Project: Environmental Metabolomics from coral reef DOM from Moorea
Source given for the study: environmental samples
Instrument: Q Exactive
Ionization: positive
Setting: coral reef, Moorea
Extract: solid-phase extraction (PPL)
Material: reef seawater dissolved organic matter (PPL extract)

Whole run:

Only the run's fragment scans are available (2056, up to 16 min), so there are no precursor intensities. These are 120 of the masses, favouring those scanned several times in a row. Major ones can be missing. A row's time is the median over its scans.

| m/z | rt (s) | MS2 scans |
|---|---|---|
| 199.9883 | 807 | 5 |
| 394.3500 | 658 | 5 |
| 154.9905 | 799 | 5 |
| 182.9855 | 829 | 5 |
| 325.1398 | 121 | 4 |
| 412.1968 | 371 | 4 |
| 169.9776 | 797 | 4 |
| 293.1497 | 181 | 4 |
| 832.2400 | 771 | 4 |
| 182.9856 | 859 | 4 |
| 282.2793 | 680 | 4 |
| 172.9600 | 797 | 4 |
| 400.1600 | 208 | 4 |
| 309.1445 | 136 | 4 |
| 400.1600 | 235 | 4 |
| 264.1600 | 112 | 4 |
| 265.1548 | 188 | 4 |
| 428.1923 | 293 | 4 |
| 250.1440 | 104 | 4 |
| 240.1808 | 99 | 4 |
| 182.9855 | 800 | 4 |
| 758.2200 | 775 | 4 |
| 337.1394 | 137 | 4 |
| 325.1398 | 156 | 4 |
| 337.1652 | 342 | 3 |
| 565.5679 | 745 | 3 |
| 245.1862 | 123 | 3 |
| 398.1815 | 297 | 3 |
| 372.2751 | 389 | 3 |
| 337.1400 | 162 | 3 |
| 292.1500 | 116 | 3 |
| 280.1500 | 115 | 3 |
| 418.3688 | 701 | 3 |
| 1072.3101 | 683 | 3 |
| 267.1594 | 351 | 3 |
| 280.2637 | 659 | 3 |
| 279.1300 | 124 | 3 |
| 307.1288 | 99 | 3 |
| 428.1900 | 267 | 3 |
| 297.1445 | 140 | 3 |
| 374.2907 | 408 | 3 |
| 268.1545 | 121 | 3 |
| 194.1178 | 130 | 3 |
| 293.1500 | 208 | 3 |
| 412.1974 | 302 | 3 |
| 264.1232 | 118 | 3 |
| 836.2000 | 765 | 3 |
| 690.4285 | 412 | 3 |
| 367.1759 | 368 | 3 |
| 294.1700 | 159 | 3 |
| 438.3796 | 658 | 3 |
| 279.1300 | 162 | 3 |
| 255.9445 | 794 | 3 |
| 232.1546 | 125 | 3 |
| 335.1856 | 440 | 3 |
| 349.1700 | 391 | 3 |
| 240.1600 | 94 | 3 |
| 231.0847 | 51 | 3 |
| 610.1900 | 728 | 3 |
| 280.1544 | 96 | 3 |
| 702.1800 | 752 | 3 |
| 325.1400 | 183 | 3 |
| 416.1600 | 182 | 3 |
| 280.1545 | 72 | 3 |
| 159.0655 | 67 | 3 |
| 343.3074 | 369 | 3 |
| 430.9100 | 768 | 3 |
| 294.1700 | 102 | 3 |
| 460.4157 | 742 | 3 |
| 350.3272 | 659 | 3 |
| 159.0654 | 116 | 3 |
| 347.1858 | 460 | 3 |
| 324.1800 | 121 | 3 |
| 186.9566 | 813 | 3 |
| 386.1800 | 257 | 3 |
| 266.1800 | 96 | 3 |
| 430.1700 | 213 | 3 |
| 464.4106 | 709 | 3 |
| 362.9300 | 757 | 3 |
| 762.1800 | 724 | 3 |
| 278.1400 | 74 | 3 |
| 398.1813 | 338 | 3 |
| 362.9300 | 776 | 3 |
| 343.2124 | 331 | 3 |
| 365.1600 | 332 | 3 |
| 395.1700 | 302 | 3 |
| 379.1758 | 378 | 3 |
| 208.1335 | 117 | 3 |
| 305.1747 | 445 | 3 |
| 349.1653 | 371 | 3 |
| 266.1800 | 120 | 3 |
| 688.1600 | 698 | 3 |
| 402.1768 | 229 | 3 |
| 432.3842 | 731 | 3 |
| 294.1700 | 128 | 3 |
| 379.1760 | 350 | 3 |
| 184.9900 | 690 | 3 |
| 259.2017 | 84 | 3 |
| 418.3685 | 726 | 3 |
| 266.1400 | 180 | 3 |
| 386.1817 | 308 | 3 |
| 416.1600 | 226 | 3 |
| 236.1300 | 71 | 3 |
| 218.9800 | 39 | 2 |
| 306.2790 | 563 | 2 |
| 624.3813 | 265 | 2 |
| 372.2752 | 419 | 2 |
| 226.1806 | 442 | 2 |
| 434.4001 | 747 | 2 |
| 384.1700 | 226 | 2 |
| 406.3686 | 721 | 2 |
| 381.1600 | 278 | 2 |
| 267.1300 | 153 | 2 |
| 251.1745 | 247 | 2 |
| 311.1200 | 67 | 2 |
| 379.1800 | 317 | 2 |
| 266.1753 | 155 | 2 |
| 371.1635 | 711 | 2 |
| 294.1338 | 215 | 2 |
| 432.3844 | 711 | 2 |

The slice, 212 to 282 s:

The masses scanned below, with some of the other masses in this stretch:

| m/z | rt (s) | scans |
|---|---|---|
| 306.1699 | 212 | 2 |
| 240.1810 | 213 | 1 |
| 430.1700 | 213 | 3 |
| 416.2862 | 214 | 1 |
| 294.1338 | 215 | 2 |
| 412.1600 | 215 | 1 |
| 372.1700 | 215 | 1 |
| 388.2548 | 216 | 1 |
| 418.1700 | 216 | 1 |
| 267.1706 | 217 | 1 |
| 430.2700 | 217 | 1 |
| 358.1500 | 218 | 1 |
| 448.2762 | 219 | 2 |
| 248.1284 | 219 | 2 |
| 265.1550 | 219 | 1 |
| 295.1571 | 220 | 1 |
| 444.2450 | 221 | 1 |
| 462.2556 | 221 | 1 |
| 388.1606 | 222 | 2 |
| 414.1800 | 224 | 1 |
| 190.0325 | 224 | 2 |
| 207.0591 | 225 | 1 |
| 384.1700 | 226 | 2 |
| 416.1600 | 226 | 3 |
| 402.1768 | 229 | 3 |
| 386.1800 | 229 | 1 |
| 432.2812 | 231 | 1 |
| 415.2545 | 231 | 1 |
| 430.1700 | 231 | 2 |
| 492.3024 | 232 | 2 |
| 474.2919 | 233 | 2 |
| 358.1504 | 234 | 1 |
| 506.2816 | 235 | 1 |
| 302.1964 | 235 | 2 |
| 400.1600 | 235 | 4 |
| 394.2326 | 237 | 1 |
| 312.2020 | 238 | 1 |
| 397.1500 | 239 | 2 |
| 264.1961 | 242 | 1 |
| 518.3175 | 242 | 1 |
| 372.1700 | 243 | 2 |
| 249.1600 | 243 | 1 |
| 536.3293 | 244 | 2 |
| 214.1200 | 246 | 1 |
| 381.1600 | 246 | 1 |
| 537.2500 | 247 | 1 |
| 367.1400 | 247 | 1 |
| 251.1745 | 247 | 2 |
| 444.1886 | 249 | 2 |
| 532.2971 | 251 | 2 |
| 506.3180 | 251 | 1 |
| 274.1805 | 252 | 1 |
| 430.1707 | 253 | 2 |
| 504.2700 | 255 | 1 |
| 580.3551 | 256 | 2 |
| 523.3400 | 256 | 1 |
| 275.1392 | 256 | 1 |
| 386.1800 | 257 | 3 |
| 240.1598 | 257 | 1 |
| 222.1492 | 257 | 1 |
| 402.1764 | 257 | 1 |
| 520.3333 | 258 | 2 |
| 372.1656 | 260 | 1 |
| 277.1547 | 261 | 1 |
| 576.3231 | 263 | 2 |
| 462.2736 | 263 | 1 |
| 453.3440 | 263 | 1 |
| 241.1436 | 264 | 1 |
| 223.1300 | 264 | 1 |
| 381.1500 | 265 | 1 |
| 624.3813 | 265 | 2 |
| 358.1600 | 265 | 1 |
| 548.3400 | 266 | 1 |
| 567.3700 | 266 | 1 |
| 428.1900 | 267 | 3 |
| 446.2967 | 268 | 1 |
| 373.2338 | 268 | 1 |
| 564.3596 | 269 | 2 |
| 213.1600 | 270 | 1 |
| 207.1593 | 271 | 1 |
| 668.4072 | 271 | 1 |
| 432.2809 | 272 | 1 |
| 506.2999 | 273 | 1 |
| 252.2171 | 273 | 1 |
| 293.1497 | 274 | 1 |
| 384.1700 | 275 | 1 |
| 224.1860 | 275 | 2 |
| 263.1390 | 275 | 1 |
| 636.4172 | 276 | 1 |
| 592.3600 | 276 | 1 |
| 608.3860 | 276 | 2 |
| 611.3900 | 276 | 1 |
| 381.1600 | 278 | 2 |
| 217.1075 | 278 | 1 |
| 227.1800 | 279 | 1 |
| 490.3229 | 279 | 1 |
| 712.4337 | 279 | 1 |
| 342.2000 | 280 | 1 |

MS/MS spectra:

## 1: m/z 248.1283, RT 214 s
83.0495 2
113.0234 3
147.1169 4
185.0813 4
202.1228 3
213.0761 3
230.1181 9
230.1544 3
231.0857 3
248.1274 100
The ion is C14H18NO3+. Confidence 0.99.

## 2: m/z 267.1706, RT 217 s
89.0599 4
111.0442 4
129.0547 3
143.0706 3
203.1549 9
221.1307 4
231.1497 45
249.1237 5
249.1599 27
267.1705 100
The ion is C14H23N2O3+. Confidence 0.97.

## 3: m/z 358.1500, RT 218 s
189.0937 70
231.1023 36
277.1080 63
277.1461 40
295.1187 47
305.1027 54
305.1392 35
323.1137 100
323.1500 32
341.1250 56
The ion is C16H24NO8+. Confidence 1.00.

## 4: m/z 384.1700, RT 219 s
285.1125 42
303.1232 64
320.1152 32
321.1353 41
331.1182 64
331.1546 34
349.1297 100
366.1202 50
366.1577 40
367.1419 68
Unassigned.

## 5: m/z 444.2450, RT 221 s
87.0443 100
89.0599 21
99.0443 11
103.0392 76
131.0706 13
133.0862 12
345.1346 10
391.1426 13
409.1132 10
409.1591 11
Fragment formulas: 131.0706 C6H11O3+, 103.0392 C4H7O3+, 89.0599 C4H9O2+, 87.0443 C4H7O2+. Ion C18H38NO11+, likely [M+NH4]+ of C18H34O11; structure open. Confidence 0.95.

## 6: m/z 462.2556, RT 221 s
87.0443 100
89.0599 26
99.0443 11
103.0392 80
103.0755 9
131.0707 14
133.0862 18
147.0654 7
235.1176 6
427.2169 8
Tentative composition C18H40NO12+. This ion alone may not settle the call. Confidence 0.87.

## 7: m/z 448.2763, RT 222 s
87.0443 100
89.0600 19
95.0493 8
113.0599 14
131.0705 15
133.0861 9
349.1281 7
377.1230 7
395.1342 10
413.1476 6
Fragments: 133.0861 C6H13O3+, 131.0705 C6H11O3+, 113.0599 C6H9O2+, 95.0493 C6H7O+, 89.0600 C4H9O2+, 87.0443 C4H7O2+. Tentative composition C18H42NO11+. Confidence 0.66.

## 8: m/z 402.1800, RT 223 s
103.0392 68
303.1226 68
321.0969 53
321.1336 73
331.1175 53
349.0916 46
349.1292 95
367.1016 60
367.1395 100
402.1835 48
Reads as metal adduct ion. Confidence 0.85.

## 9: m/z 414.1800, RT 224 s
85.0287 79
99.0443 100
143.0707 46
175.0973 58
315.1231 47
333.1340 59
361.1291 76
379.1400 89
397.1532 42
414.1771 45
Reads as metal adduct ion. A better scan would help confirm this. Confidence 0.73.

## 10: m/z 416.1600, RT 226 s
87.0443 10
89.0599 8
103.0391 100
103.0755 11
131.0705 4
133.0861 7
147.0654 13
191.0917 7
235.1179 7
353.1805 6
By mass alone: 147.0654 C6H11O4+, 103.0755 C5H11O2+, 103.0391 C4H7O3+, 89.0599 C4H9O2+, 87.0443 C4H7O2+.

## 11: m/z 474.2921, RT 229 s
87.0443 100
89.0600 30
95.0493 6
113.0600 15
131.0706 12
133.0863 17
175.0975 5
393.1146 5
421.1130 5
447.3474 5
Ion C20H44NO11+, likely [M+NH4]+ of C20H40O11; structure open. Confidence 0.88.

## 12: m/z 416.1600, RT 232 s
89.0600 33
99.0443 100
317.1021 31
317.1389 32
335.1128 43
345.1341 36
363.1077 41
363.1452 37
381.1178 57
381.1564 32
By mass alone: 99.0443 C5H7O2+, 89.0600 C4H9O2+.

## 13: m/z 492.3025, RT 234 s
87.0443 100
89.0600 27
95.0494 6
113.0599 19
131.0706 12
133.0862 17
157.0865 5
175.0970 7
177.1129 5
Tentatively OCCOCCOCCOCCOCCOOCCOCCOCCOCCOCCO or a related isomer (C20H42O12, [M+NH4]+). Confidence 0.52. Class: Organooxygen compounds.
Chance of each structure for C20H42O12 [M+NH4]+:
- OCCOCCOCCOCCOCCOOCCOCCOCCOCCOCCO (20%)
- something else (80%)

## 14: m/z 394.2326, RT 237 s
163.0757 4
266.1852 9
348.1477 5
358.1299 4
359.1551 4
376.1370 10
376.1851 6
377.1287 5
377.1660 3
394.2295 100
Unknown.

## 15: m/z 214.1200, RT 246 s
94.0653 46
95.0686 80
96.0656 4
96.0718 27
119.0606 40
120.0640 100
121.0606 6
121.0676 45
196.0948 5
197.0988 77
By mass alone: 94.0653 C6H8N+.

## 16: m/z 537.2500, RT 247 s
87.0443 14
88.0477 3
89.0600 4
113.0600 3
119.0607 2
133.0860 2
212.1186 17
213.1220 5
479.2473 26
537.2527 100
By mass alone: 133.0860 C6H13O3+, 119.0607 C7H7N2+, 113.0600 C6H9O2+, 89.0600 C4H9O2+, 87.0443 C4H7O2+. Tentative formulas, best first: C32H33N4O4+ 0.14.

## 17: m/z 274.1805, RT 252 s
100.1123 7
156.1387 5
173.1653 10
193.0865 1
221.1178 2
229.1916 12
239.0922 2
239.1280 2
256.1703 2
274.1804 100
Losses from the precursor: H2O to 256.1703. By mass alone: 156.1387 C9H18NO+, 100.1123 C6H14N+.

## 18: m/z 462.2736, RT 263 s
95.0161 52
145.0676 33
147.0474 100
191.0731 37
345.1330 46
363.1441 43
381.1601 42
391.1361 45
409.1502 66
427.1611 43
Unassigned.

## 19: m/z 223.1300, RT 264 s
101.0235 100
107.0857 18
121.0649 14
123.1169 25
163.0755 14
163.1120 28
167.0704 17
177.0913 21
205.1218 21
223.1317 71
By mass alone: 123.1169 C9H15+, 101.0235 C4H5O3+.

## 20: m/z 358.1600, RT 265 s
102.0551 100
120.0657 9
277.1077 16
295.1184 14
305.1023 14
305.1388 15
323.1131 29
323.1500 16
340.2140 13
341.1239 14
By mass alone: 120.0657 C4H10NO3+, 102.0551 C4H8NO2+.

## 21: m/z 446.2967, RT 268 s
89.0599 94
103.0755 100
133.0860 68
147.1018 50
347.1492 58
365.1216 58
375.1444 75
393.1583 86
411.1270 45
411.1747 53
The ion is C19H44NO10+. A better scan would help confirm this. Much of the strong signal is not assigned to this ion.

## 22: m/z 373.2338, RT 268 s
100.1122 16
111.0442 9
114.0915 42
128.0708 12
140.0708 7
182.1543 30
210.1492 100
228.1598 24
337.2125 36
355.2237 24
Losses from the precursor: H2O to 355.2237, 2 H2O to 337.2125. Assigned ions: 337.2125 C18H29N2O4+, 210.1492 C12H20NO2+, 114.0915 C6H12NO+. Tentatively O=C(O)CCCCC(=O)NCCCCCCNC(=O)CCCCC(=O)O or a related isomer (C18H32N2O6, [M+H]+). Confidence 0.51. Class: Carboxylic acids and derivatives.
Chance of each structure for C18H32N2O6 [M+H]+:
- O=C(O)CCCCC(=O)NCCCCCCNC(=O)CCCCC(=O)O (25%)
- something else (75%)

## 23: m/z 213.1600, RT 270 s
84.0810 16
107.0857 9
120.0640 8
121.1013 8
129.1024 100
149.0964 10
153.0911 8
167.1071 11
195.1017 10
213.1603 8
Assigned ions: 167.1071 C10H15O2+, 149.0964 C10H13O+, 129.1024 C6H13N2O+, 84.0810 C5H10N+. Ion C11H21N2O2+, likely [M+H]+ of C11H20N2O2; structure open. Confidence 0.83.

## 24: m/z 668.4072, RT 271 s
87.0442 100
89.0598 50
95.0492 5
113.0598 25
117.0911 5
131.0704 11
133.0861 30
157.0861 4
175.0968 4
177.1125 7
By mass alone: 133.0861 C6H13O3+, 131.0704 C6H11O3+, 113.0598 C6H9O2+, 89.0598 C4H9O2+, 87.0442 C4H7O2+.

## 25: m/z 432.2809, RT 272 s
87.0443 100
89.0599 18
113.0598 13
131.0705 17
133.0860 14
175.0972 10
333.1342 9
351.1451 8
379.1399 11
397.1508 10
Likely Nonaethylene glycol, OCCOCCOCCOCCOCCOCCOCCOCCOCCO (C18H38O10, [M+NH4]+). Confidence 0.75. Class: Organooxygen compounds.
Chance of each structure for C18H38O10 [M+NH4]+:
- Nonaethylene glycol, OCCOCCOCCOCCOCCOCCOCCOCCOCCO (75%)
- something else (25%)

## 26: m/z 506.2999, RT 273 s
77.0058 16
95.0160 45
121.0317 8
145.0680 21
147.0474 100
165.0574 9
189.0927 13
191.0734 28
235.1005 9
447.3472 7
Tentative composition C25H45KN3O5+. This ion alone may not settle the call. Much of the strong signal is not assigned to this ion.

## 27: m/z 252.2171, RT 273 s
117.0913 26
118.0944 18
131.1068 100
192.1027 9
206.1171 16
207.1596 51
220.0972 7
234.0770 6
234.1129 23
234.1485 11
Losses from the precursor: C2H7N to 207.1596. Assigned product ions: 207.1596 C10H23O4+, 131.1068 C7H15O2+, 117.0913 C6H13O2+. Ion C12H30NO4+, likely [M+NH4]+ of C12H26O4; structure open. Confidence 0.88. Class: Organooxygen compounds.

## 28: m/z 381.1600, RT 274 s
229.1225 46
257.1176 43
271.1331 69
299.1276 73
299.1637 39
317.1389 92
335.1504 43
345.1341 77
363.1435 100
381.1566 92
No confident match or formula.

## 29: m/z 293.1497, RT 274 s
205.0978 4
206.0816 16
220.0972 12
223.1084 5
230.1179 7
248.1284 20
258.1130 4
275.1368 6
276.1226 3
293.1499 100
Losses from the precursor: NH3 to 276.1226, H2O + NH3 to 258.1130, CH3NO to 248.1284. The ion is C15H21N2O4+. A better scan would help confirm this. Confidence 0.96.

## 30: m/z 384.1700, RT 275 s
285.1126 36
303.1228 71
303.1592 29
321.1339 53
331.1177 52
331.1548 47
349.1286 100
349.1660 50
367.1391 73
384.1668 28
Reads as metal adduct ion. Confidence 0.78.

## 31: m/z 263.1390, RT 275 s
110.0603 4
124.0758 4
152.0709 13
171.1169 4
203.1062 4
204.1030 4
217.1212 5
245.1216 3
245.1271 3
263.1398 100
By mass alone: 171.1169 C13H15+, 152.0709 C8H10NO2+, 124.0758 C7H10NO+, 110.0603 C6H8NO+.

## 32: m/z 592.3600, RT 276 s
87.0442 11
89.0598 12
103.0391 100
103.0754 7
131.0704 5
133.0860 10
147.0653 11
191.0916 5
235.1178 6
By mass alone: 147.0653 C6H11O4+, 133.0860 C6H13O3+, 103.0391 C4H7O3+, 89.0598 C4H9O2+, 87.0442 C4H7O2+.

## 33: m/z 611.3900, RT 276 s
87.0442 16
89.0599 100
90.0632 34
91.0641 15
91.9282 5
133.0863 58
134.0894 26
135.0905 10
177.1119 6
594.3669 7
By mass alone: 133.0863 C6H13O3+, 89.0599 C4H9O2+, 87.0442 C4H7O2+.

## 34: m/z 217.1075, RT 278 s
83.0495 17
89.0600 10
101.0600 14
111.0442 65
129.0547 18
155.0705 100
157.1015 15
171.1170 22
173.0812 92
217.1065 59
Fragment formulas: 173.0812 C8H13O4+, 155.0705 C8H11O3+. Ion C10H17O5+, likely [M+H]+ of C10H16O5; structure open. Confidence 0.77.

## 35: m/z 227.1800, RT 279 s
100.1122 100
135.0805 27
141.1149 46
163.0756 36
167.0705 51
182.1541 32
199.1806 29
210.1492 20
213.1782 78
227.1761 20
No annotation.

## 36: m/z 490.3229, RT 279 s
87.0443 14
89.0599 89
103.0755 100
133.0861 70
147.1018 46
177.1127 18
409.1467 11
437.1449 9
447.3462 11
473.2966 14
Losses from the precursor: NH3 to 473.2966. Assigned product ions: 133.0861 C6H13O3+, 103.0755 C5H11O2+, 89.0599 C4H9O2+. Likely COCCOCCOCCOCCOCCOCCOCCOCCOCCOCCO (C21H44O11, [M+NH4]+). Confidence 0.73. Class: Organooxygen compounds.
Chance of each structure for C21H44O11 [M+NH4]+:
- COCCOCCOCCOCCOCCOCCOCCOCCOCCOCCO (73%)
- something else (27%)

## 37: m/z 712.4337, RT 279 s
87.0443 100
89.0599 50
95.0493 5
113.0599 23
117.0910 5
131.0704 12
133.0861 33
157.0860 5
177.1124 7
By mass alone: 133.0861 C6H13O3+, 131.0704 C6H11O3+, 113.0599 C6H9O2+, 89.0599 C4H9O2+, 87.0443 C4H7O2+.

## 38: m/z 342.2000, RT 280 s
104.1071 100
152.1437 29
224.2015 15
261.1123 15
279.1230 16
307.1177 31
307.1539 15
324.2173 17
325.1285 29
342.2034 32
By mass alone: 152.1437 C10H18N+, 104.1071 C5H14NO+.

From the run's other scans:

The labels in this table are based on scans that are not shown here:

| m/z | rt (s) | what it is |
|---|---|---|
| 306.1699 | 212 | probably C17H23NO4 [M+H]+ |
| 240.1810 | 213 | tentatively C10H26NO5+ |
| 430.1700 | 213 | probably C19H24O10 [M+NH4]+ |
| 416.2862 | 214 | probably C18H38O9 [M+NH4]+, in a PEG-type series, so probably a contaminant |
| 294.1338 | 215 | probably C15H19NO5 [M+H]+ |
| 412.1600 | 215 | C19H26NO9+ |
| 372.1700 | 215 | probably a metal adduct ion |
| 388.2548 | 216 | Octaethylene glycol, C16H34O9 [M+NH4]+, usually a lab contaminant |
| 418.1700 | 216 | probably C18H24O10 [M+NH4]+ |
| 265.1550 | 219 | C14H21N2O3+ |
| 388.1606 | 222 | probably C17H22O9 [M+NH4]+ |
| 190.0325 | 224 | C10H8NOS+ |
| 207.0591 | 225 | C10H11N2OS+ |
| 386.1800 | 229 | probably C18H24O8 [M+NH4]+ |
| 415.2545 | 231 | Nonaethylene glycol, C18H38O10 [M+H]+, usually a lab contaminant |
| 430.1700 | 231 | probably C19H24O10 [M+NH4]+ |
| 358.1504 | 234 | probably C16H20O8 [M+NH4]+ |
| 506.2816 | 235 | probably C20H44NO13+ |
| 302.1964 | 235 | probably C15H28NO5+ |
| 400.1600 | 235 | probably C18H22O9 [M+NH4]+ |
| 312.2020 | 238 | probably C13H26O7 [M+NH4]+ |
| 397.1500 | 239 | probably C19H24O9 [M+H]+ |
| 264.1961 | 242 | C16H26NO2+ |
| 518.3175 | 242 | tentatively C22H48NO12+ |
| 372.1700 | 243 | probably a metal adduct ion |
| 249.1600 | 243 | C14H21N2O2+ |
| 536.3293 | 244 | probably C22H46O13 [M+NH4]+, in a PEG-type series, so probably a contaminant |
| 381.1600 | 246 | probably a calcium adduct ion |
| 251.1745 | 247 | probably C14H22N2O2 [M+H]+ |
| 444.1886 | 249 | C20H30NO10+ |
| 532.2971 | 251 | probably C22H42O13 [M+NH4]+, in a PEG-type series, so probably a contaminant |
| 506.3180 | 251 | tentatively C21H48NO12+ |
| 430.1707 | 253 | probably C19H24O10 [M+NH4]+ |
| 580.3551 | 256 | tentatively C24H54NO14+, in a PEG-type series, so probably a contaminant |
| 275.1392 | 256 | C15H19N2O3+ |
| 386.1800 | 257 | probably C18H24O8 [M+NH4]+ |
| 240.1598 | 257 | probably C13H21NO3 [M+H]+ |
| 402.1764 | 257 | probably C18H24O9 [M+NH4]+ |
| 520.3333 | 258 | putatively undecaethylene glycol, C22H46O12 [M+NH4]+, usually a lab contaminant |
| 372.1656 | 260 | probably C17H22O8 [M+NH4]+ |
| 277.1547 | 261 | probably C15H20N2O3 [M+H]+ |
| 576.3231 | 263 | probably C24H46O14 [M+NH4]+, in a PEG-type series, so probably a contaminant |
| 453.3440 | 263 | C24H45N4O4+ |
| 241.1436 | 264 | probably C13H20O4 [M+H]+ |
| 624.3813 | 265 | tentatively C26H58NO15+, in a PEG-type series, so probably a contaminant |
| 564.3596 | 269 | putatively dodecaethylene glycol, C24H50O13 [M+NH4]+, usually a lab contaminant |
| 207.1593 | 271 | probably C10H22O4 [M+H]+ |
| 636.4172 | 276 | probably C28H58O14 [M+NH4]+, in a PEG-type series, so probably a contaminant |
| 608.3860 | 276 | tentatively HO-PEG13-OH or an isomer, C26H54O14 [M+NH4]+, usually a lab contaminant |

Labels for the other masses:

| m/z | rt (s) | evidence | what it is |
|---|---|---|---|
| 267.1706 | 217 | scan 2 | C14H23N2O3+ |
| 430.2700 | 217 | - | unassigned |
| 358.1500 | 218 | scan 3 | C16H24NO8+ |
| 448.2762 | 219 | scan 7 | tentatively C18H42NO11+, in a PEG-type series, so probably a contaminant |
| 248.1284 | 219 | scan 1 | C14H18NO3+ |
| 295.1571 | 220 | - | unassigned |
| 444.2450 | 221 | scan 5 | probably C18H34O11 [M+NH4]+, in a PEG-type series, so probably a contaminant |
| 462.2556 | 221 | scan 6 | tentatively C18H40NO12+ |
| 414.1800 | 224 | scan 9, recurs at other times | probably a metal adduct ion (perhaps background, or a peak's tail) |
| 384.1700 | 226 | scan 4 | unassigned |
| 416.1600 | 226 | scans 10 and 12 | unassigned |
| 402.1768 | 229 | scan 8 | probably a metal adduct ion |
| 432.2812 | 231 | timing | probably [M+NH4]+ of the molecule that gives 415.2545 (Nonaethylene glycol), usually a lab contaminant |
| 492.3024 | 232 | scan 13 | tentatively OCCOCCOCCOCCOCCOOCCOCCOCCOCCOCCO or an isomer, C20H42O12 [M+NH4]+, usually a lab contaminant |
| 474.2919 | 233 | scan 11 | probably C20H40O11 [M+NH4]+ |
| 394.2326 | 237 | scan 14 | unassigned |
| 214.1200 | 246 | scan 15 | unassigned |
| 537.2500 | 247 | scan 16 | unassigned |
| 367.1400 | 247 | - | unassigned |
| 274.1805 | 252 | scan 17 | unassigned |
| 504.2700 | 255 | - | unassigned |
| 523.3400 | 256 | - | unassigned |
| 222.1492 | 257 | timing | probably [M+H-H2O]+ of the molecule that gives 240.1598 (C13H21NO3) |
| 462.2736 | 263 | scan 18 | unassigned |
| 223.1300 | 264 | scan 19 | unassigned |
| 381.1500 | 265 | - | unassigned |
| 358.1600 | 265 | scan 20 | unassigned |
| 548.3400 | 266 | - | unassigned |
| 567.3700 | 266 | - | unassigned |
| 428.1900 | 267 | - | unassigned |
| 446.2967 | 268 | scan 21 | probably C19H44NO10+ (the spectrum may be mixed), in a PEG-type series, so probably a contaminant |
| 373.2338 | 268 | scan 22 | tentatively O=C(O)CCCCC(=O)NCCCCCCNC(=O)CCCCC(=O)O or an isomer, C18H32N2O6 [M+H]+, usually a lab contaminant |
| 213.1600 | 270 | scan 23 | probably C11H20N2O2 [M+H]+ |
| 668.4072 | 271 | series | probably a PEG-type polymer or detergent, one of a series 44.026 Da apart in neutral mass |
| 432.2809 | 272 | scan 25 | likely Nonaethylene glycol, C18H38O10 [M+NH4]+, usually a lab contaminant |
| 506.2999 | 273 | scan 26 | tentatively C25H45KN3O5+ (the spectrum may be mixed) |
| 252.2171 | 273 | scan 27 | probably C12H26O4 [M+NH4]+ |
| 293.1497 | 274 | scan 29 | probably C15H21N2O4+ |
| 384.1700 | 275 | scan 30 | probably a metal adduct ion |
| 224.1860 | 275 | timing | probably [M+NH4]+ of the molecule that gives 207.1593 (C10H22O4) |
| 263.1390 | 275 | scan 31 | unassigned |
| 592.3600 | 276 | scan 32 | unassigned |
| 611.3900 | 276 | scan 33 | unassigned |
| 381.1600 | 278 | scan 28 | unassigned |
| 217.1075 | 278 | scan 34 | probably C10H16O5 [M+H]+ |
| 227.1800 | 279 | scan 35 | unassigned |
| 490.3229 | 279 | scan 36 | likely COCCOCCOCCOCCOCCOCCOCCOCCOCCOCCO, C21H44O11 [M+NH4]+, usually a lab contaminant |
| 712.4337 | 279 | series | probably a PEG-type polymer or detergent, one of a series 44.026 Da apart in neutral mass |
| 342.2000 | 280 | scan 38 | unassigned |

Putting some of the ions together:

- At 231 s, 2 masses probably come from one molecule, Nonaethylene glycol (C18H38O10), usually a lab contaminant: 415.2545 [M+H]+ and 432.2812 [M+NH4]+.
- At 257 s, 2 masses probably come from one molecule, C13H21NO3: 240.1598 [M+H]+ and 222.1492 [M+H-H2O]+.
- At 271 s, 2 masses probably come from one molecule, C10H22O4: 207.1593 [M+H]+ and 224.1860 [M+NH4]+.